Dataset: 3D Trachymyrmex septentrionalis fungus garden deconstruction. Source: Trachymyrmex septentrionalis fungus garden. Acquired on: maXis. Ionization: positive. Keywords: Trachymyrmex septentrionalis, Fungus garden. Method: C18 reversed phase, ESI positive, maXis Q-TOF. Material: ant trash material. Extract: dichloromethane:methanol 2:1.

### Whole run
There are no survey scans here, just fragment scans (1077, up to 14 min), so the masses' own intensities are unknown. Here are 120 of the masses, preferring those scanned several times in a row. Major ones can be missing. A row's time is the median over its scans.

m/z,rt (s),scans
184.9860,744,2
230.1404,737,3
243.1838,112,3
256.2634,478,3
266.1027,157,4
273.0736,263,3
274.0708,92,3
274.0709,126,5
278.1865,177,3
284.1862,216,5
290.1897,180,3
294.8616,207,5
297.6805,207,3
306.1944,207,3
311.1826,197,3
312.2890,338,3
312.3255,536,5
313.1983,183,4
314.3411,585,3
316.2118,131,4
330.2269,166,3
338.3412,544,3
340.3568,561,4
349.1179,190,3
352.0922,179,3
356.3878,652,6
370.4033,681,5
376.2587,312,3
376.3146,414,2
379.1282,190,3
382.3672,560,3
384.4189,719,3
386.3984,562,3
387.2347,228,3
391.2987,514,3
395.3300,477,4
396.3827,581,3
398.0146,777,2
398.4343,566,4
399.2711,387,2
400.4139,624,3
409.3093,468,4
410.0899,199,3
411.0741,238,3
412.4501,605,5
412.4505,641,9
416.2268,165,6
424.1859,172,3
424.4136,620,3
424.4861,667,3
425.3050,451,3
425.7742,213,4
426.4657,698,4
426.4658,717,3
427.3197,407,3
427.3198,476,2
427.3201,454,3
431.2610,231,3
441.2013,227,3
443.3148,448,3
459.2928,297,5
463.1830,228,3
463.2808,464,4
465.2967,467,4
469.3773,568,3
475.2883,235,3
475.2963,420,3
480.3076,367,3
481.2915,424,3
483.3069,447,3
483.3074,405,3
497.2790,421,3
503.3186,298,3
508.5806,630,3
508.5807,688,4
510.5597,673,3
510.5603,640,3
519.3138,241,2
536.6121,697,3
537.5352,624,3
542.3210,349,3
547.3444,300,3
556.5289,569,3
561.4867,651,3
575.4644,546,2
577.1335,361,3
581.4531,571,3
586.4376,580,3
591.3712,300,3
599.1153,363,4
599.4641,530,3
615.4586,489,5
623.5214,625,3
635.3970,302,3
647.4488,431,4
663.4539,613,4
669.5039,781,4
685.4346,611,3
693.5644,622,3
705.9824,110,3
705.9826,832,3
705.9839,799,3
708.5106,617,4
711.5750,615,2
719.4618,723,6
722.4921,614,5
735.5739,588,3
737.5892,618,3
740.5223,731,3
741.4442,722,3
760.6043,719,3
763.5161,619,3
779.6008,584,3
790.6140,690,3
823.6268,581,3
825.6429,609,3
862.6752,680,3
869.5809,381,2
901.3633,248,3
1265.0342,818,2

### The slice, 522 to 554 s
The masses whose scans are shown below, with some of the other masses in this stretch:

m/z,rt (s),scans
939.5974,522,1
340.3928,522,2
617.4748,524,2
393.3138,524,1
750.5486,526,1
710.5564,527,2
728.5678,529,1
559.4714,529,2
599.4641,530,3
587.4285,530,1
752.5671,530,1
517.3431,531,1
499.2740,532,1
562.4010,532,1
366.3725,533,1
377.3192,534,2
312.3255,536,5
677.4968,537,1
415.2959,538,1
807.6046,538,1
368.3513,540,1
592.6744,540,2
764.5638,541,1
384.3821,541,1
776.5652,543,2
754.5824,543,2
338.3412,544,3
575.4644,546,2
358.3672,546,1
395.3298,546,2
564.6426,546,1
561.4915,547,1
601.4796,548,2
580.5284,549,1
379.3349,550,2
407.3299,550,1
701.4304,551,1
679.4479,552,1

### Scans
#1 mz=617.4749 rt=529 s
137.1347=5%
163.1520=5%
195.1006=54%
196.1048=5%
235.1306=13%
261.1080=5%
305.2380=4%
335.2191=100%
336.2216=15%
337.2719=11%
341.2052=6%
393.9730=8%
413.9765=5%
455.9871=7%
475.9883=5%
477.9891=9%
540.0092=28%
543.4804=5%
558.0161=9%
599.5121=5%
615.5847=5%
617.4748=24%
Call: C36H66NaO6+; most likely C36H66O6 as [M+Na]+. No structure assigned.
Assigned peaks:
195.1006: C9H16NaO3+
235.1306: C12H20NaO3+
335.2191: C18H32NaO4+
337.2719: C19H38NaO3+
617.4748: C36H66NaO6+ (precursor)

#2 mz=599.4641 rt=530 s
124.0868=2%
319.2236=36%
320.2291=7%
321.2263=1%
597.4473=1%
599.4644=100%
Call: C36H64NaO5+; most likely C36H64O5 as [M+Na]+. No structure assigned.
Assigned peaks:
319.2236: C18H32NaO3+
599.4644: C36H64NaO5+ (precursor)

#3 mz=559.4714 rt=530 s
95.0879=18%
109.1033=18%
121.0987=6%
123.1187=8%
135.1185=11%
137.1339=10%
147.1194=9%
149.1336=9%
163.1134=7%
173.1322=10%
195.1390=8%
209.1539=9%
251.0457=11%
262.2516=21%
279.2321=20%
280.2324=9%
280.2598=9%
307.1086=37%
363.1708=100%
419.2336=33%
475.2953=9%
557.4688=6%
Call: Best ion formula, uncertain: C36H63O4+. This scan alone may not settle the call. Some main peaks are unassigned, so the spectrum may be mixed.

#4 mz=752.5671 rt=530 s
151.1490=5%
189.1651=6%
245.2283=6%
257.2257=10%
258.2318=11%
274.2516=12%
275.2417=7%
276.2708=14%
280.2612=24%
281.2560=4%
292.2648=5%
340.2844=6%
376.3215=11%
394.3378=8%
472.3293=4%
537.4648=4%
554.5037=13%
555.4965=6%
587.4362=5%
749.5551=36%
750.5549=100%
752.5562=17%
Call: Best ion formula, uncertain: C43H78NO9+.

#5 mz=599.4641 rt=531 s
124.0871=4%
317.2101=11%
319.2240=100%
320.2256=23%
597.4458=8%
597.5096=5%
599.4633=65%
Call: Best ion formula, uncertain: C36H64NaO5+. Another ion of the same compound would help confirm this.
Assigned peaks:
317.2101: C18H30NaO3+
319.2240: C18H32NaO3+
599.4633: C36H64NaO5+ (precursor)

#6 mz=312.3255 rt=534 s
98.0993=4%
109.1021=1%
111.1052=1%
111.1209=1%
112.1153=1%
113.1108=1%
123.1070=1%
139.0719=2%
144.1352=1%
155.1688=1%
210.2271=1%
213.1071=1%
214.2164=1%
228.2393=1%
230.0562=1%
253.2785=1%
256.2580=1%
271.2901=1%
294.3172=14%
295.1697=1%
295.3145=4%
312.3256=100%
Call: C20H42NO+; most likely C20H41NO as [M+H]+. No structure assigned.
Assigned peaks:
109.1021: C8H13+
214.2164: C13H28NO+ (loss of C7H14)
294.3172: C20H40N+ (loss of H2O)
312.3256: C20H42NO+ (precursor)

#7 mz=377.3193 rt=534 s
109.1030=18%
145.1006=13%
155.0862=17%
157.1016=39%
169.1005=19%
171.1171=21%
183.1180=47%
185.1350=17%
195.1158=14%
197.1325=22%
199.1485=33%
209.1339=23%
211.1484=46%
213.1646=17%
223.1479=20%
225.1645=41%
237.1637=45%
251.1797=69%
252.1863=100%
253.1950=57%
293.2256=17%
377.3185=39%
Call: Best ion formula, uncertain: C28H41+.
Ranked candidates:
CC(C)C(C)C=CC(C)C1CC=C2C3=C(CCC21C)C1(C)CCC(O)CC1=CC3 as [M+H-H2O]+, p=8%
CC(C)C(C)C=CC(C)C1CCC2C3=CC=C4C=CCCC4(C)C3=CCC21C as [M+H]+, p=7%
none of these, p=85%
Assigned peaks:
155.0862: C12H11+
157.1016: C12H13+
171.1171: C13H15+
183.1180: C14H15+
197.1325: C15H17+
199.1485: C15H19+
209.1339: C16H17+
211.1484: C16H19+
213.1646: C16H21+
223.1479: C17H19+
225.1645: C17H21+
237.1637: C18H21+
251.1797: C19H23+
253.1950: C19H25+
377.3185: C28H41+ (precursor)

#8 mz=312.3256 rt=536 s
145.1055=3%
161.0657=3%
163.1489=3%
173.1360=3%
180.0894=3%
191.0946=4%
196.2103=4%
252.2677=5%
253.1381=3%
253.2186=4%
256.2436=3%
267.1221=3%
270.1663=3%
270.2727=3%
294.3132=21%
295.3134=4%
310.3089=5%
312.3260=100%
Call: Best ion formula, uncertain: C20H42NO+.

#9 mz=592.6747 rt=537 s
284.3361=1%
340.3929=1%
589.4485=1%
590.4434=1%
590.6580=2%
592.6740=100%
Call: Ion formula C41H86N+; adduct and structure open. This scan alone may not settle the call.

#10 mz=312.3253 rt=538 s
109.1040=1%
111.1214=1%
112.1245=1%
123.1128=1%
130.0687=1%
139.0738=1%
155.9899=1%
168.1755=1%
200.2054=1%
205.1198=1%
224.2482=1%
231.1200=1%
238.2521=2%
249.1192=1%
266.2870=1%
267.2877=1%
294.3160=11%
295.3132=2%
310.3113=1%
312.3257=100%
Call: C20H42NO+; most likely C20H41NO as [M+H]+. No structure assigned.
Assigned peaks:
168.1755: C11H22N+
266.2870: C18H36N+ (loss of C2H6O)
294.3160: C20H40N+ (loss of H2O)
312.3257: C20H42NO+ (precursor)

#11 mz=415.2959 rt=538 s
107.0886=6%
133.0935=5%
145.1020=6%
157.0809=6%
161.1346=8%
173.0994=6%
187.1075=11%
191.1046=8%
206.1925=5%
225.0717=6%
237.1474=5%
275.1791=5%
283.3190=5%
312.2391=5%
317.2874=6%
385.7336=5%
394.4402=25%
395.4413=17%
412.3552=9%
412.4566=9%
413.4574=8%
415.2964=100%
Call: Best ion formula, uncertain: C28H40NaO+. Another ion of the same compound would help confirm this.

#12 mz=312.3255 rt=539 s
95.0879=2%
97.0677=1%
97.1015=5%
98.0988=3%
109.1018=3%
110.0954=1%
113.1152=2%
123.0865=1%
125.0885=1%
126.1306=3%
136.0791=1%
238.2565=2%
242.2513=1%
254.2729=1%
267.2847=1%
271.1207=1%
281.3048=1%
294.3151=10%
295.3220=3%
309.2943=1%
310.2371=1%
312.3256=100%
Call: C20H42NO+; most likely C20H41NO as [M+H]+. No structure assigned.

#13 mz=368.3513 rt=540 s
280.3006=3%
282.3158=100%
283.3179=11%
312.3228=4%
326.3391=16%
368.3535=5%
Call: Ion formula C23H46NO2+; adduct and structure open. This scan alone may not settle the call.
Assigned peaks:
282.3158: C19H40N+ (loss of C4H6O2)
368.3535: C23H46NO2+ (precursor)

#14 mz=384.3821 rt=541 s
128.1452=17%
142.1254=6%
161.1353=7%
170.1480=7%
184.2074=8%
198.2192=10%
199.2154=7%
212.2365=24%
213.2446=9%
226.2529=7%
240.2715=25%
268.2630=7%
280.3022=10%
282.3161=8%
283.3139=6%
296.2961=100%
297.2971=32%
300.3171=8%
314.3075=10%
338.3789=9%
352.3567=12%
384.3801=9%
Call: Best ion formula, uncertain: C24H50NO2+.
Assigned peaks:
184.2074: C12H26N+
226.2529: C15H32N+
268.2630: C17H34NO+
280.3022: C19H38N+
282.3161: C19H40N+
296.2961: C19H38NO+ (loss of C5H12O)
314.3075: C19H40NO2+ (loss of C5H10)
338.3789: C23H48N+ (loss of CH2O2)
352.3567: C23H46NO+ (loss of CH4O)

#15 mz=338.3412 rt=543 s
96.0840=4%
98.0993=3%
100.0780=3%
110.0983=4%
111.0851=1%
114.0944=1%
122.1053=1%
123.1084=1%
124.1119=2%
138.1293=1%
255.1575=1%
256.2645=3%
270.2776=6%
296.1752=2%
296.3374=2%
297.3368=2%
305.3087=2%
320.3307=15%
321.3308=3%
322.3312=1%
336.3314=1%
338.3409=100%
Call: Ion formula C22H44NO+; adduct and structure open. This scan alone may not settle the call.

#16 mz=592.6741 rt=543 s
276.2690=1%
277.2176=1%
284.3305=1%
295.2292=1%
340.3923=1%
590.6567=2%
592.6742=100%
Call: C41H86N+; most likely C41H85N as [M+H]+. No structure assigned.

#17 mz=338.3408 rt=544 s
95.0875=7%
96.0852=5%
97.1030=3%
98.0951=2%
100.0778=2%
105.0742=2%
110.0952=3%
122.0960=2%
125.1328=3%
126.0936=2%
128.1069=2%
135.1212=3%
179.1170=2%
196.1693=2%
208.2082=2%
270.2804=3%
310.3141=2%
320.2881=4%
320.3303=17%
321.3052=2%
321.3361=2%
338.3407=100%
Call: Ion formula C22H44NO+; adduct and structure open. This scan alone may not settle the call.

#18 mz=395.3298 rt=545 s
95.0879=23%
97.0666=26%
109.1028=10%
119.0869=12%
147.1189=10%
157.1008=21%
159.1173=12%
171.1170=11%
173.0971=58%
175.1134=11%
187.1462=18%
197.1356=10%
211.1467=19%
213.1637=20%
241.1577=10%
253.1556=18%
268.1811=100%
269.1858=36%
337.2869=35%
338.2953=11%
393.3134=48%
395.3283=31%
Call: Best ion formula, uncertain: C28H43O+. This scan alone may not settle the call.

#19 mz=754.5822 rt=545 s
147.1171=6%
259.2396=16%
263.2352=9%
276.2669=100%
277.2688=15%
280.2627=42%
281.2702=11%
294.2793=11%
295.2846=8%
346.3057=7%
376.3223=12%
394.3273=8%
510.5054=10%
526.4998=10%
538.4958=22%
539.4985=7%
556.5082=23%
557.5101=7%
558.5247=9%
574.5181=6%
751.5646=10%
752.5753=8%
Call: Best ion formula, uncertain: C43H80NO9+. Another ion of the same compound would help confirm this.

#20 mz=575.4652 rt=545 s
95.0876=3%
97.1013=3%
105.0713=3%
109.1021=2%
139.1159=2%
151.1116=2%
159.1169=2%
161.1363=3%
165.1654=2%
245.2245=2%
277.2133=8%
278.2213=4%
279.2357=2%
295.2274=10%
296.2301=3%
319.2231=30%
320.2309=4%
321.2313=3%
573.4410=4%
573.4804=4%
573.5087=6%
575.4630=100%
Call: Low-mass fragments fit 165.1654 C12H21+, 159.1169 C12H15+, 109.1021 C8H13+, 105.0713 C8H9+, 97.1013 C7H13+. No confident formula. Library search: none.

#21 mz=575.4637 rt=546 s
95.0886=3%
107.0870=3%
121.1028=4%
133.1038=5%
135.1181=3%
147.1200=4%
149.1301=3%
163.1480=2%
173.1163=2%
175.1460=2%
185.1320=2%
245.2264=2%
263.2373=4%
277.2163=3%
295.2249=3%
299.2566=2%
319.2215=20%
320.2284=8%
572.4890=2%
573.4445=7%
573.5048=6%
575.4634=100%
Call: Low-mass fragments fit 135.1181 C10H15+, 121.1028 C9H13+, 107.0870 C8H11+. No confident formula. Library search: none.

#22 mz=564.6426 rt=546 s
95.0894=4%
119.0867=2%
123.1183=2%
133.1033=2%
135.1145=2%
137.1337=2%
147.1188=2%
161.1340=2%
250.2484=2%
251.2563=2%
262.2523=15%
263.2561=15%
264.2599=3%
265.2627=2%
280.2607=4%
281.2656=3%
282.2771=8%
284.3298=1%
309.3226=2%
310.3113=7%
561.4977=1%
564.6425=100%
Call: Low-mass fragments fit 161.1340 C12H17+, 137.1337 C10H17+, 123.1183 C9H15+, 119.0867 C9H11+. No confident formula. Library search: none.

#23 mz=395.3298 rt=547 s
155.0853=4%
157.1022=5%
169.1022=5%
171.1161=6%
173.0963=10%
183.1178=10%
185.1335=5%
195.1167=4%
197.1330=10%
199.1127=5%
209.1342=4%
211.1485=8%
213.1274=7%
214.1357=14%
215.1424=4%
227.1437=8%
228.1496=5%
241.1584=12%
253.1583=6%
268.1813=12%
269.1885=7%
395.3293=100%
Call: Low-mass fragments fit 169.1022 C13H13+, 157.1022 C12H13+. No confident formula. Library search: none.

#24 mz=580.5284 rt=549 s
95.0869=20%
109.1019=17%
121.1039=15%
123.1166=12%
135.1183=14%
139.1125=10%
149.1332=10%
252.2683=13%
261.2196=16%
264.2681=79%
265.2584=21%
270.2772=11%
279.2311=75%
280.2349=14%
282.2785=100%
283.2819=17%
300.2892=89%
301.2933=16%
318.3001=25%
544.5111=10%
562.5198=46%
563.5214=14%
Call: C36H70NO4+; most likely C36H69NO4 as [M+H]+. No structure assigned.
Assigned peaks:
95.0869: C7H11+
109.1019: C8H13+
123.1166: C9H15+
135.1183: C10H15+
139.1125: C9H15O+
149.1332: C11H17+
252.2683: C17H34N+
264.2681: C18H34N+
282.2785: C18H36NO+
300.2892: C18H38NO2+
318.3001: C18H40NO3+
544.5111: C36H66NO2+ (loss of 2 H2O)
562.5198: C36H68NO3+ (loss of H2O)

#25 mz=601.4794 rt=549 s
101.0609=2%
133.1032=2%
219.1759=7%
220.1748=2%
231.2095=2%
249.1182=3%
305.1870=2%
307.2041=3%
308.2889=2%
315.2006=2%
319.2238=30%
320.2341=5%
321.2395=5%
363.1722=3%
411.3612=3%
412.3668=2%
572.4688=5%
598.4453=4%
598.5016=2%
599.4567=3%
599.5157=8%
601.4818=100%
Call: Best ion formula, uncertain: C38H65O5+. This scan alone may not settle the call.

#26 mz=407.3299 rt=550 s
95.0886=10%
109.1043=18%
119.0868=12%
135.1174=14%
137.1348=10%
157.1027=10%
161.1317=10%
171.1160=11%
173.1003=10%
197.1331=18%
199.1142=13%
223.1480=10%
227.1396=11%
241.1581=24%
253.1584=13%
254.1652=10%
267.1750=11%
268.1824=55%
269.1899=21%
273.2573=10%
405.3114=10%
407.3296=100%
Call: Best ion formula, uncertain: C29H43O+.

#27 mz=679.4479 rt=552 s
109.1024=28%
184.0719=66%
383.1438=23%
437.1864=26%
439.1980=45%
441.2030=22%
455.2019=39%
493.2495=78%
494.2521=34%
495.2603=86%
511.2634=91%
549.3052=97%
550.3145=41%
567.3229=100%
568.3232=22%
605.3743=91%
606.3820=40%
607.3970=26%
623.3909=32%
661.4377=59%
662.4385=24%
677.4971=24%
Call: Mass differences fit C4H8 to 623.3909. Low-mass fragments fit 109.1024 C8H13+. No confident formula. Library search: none.

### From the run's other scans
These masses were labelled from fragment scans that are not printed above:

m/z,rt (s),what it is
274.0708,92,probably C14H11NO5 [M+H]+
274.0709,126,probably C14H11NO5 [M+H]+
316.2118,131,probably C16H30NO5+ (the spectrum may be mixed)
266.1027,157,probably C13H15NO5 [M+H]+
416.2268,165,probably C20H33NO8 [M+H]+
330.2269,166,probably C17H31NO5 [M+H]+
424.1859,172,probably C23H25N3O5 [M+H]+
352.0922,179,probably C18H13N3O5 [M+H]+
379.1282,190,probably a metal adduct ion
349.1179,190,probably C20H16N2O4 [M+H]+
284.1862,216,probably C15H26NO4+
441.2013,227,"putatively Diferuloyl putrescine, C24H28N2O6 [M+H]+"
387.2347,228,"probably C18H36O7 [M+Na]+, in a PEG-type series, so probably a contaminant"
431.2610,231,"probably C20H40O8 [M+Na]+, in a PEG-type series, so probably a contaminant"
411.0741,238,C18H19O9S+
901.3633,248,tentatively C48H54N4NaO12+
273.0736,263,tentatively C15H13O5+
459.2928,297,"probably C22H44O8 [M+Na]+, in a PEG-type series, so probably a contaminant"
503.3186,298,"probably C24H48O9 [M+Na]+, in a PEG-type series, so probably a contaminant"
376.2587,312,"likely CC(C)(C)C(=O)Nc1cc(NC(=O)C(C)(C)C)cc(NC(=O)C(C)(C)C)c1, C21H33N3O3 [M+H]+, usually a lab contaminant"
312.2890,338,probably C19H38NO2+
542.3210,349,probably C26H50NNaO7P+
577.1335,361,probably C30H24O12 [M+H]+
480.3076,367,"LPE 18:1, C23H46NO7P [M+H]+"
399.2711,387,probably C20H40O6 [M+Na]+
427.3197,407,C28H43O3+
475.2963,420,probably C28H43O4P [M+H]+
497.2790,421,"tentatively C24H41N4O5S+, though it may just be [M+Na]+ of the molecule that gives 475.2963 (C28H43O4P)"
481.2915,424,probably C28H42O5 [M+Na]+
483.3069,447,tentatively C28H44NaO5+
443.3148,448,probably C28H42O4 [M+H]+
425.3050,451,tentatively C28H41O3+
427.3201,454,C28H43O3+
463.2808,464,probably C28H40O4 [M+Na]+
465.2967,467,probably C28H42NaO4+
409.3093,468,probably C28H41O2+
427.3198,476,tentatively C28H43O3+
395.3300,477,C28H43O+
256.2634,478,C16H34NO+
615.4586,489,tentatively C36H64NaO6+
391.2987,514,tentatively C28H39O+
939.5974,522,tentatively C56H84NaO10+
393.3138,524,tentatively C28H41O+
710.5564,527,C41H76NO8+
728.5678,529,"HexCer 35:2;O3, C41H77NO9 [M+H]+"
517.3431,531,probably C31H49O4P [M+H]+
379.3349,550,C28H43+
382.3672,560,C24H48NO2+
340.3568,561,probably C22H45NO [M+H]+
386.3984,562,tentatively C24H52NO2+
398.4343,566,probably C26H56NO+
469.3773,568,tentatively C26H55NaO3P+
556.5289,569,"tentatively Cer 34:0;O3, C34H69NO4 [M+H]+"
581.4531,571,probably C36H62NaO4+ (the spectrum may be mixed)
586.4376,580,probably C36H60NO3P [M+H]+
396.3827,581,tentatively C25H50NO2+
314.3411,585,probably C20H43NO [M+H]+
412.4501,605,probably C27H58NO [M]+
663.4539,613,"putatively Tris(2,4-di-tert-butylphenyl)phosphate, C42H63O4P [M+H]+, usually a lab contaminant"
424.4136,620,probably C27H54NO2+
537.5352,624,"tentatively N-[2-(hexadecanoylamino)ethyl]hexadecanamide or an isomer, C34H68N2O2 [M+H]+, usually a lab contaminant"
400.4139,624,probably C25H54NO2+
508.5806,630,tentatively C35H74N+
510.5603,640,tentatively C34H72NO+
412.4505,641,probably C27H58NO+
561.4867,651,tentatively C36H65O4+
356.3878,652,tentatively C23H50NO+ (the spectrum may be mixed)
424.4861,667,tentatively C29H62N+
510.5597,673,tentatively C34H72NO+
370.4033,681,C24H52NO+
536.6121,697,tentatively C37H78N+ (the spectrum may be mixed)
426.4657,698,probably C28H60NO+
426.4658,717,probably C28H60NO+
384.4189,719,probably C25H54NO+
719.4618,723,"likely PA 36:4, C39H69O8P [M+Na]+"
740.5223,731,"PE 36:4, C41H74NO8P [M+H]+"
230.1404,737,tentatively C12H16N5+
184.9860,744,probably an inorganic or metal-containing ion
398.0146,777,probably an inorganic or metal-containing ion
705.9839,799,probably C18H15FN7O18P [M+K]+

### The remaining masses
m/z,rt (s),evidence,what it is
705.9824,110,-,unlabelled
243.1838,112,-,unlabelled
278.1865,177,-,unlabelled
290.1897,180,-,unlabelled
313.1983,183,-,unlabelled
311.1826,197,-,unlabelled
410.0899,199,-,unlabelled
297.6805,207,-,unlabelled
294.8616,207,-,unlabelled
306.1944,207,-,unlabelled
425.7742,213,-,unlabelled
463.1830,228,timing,probably [M+Na]+ of the molecule that gives 441.2013 (putatively Diferuloyl putrescine)
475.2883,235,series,"probably an ethoxylated polymer, in a series with steps of C2H4O"
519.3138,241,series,"probably an ethoxylated polymer, in a series with steps of C2H4O"
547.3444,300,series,"probably an ethoxylated polymer, in a series with steps of C2H4O"
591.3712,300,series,"probably an ethoxylated polymer, in a series with steps of C2H4O"
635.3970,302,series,"probably an ethoxylated polymer, in a series with steps of C2H4O"
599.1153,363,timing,probably [M+Na]+ of the molecule that gives 577.1335 (C30H24O12)
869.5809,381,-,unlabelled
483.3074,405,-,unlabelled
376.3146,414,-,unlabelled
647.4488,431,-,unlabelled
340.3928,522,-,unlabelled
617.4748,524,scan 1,probably C36H66O6 [M+Na]+
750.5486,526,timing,probably [M+Na]+ of the molecule that gives 728.5678 (HexCer 35:2;O3)
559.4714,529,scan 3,tentatively C36H63O4+ (the spectrum may be mixed)
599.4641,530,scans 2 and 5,probably C36H64O5 [M+Na]+
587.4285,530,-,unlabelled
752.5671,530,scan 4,tentatively C43H78NO9+
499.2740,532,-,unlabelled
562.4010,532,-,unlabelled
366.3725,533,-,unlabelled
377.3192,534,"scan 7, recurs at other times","tentatively C28H41+ (perhaps background, or a peak's tail)"
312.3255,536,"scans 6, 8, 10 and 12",probably C20H41NO [M+H]+
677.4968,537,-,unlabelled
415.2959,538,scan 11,tentatively C28H40NaO+
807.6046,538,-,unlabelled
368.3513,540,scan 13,probably C23H46NO2+
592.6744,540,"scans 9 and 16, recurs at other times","probably C41H85N [M+H]+ (perhaps background, or a peak's tail)"
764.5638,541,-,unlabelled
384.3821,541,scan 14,tentatively C24H50NO2+
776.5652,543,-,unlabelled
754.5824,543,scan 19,tentatively C43H80NO9+
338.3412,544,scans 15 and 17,probably C22H44NO+
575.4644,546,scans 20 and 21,unlabelled
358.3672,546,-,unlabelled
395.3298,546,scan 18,tentatively C28H43O+
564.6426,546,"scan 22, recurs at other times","unlabelled (perhaps background, or a peak's tail)"
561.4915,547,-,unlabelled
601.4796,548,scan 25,tentatively C38H65O5+
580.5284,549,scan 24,probably C36H69NO4 [M+H]+
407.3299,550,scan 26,tentatively C29H43O+
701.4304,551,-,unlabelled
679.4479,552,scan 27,unlabelled
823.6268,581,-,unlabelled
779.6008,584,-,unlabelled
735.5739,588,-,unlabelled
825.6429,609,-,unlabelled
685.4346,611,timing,"probably [M+Na]+ of the molecule that gives 663.4539 (putatively Tris(2,4-di-tert-butylphenyl)phosphate), usually a lab contaminant"
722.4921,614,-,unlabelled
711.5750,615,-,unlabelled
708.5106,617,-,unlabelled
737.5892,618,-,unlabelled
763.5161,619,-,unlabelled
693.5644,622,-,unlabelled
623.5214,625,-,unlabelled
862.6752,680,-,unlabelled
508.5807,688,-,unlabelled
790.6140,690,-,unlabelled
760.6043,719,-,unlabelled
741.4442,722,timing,probably [M+2Na-H]+ of the molecule that gives 719.4618 (likely PA 36:4)
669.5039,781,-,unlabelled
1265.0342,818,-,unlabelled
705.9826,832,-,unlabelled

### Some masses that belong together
- At 227 s, 2 masses probably come from one molecule, putatively Diferuloyl putrescine (C24H28N2O6): 441.2013 [M+H]+ and 463.1830 [M+Na]+.
- At 361 s, 2 masses probably come from one molecule, C30H24O12: 577.1335 [M+H]+ and 599.1153 [M+Na]+.
- At 529 s, 2 masses probably come from one molecule, HexCer 35:2;O3 (C41H77NO9): 728.5678 [M+H]+ and 750.5486 [M+Na]+.
- At 613 s, 2 masses probably come from one molecule, putatively Tris(2,4-di-tert-butylphenyl)phosphate (C42H63O4P), usually a lab contaminant: 663.4539 [M+H]+ and 685.4346 [M+Na]+.
- At 723 s, 2 masses probably come from one molecule, likely PA 36:4 (C39H69O8P): 719.4618 [M+Na]+ and 741.4442 [M+2Na-H]+.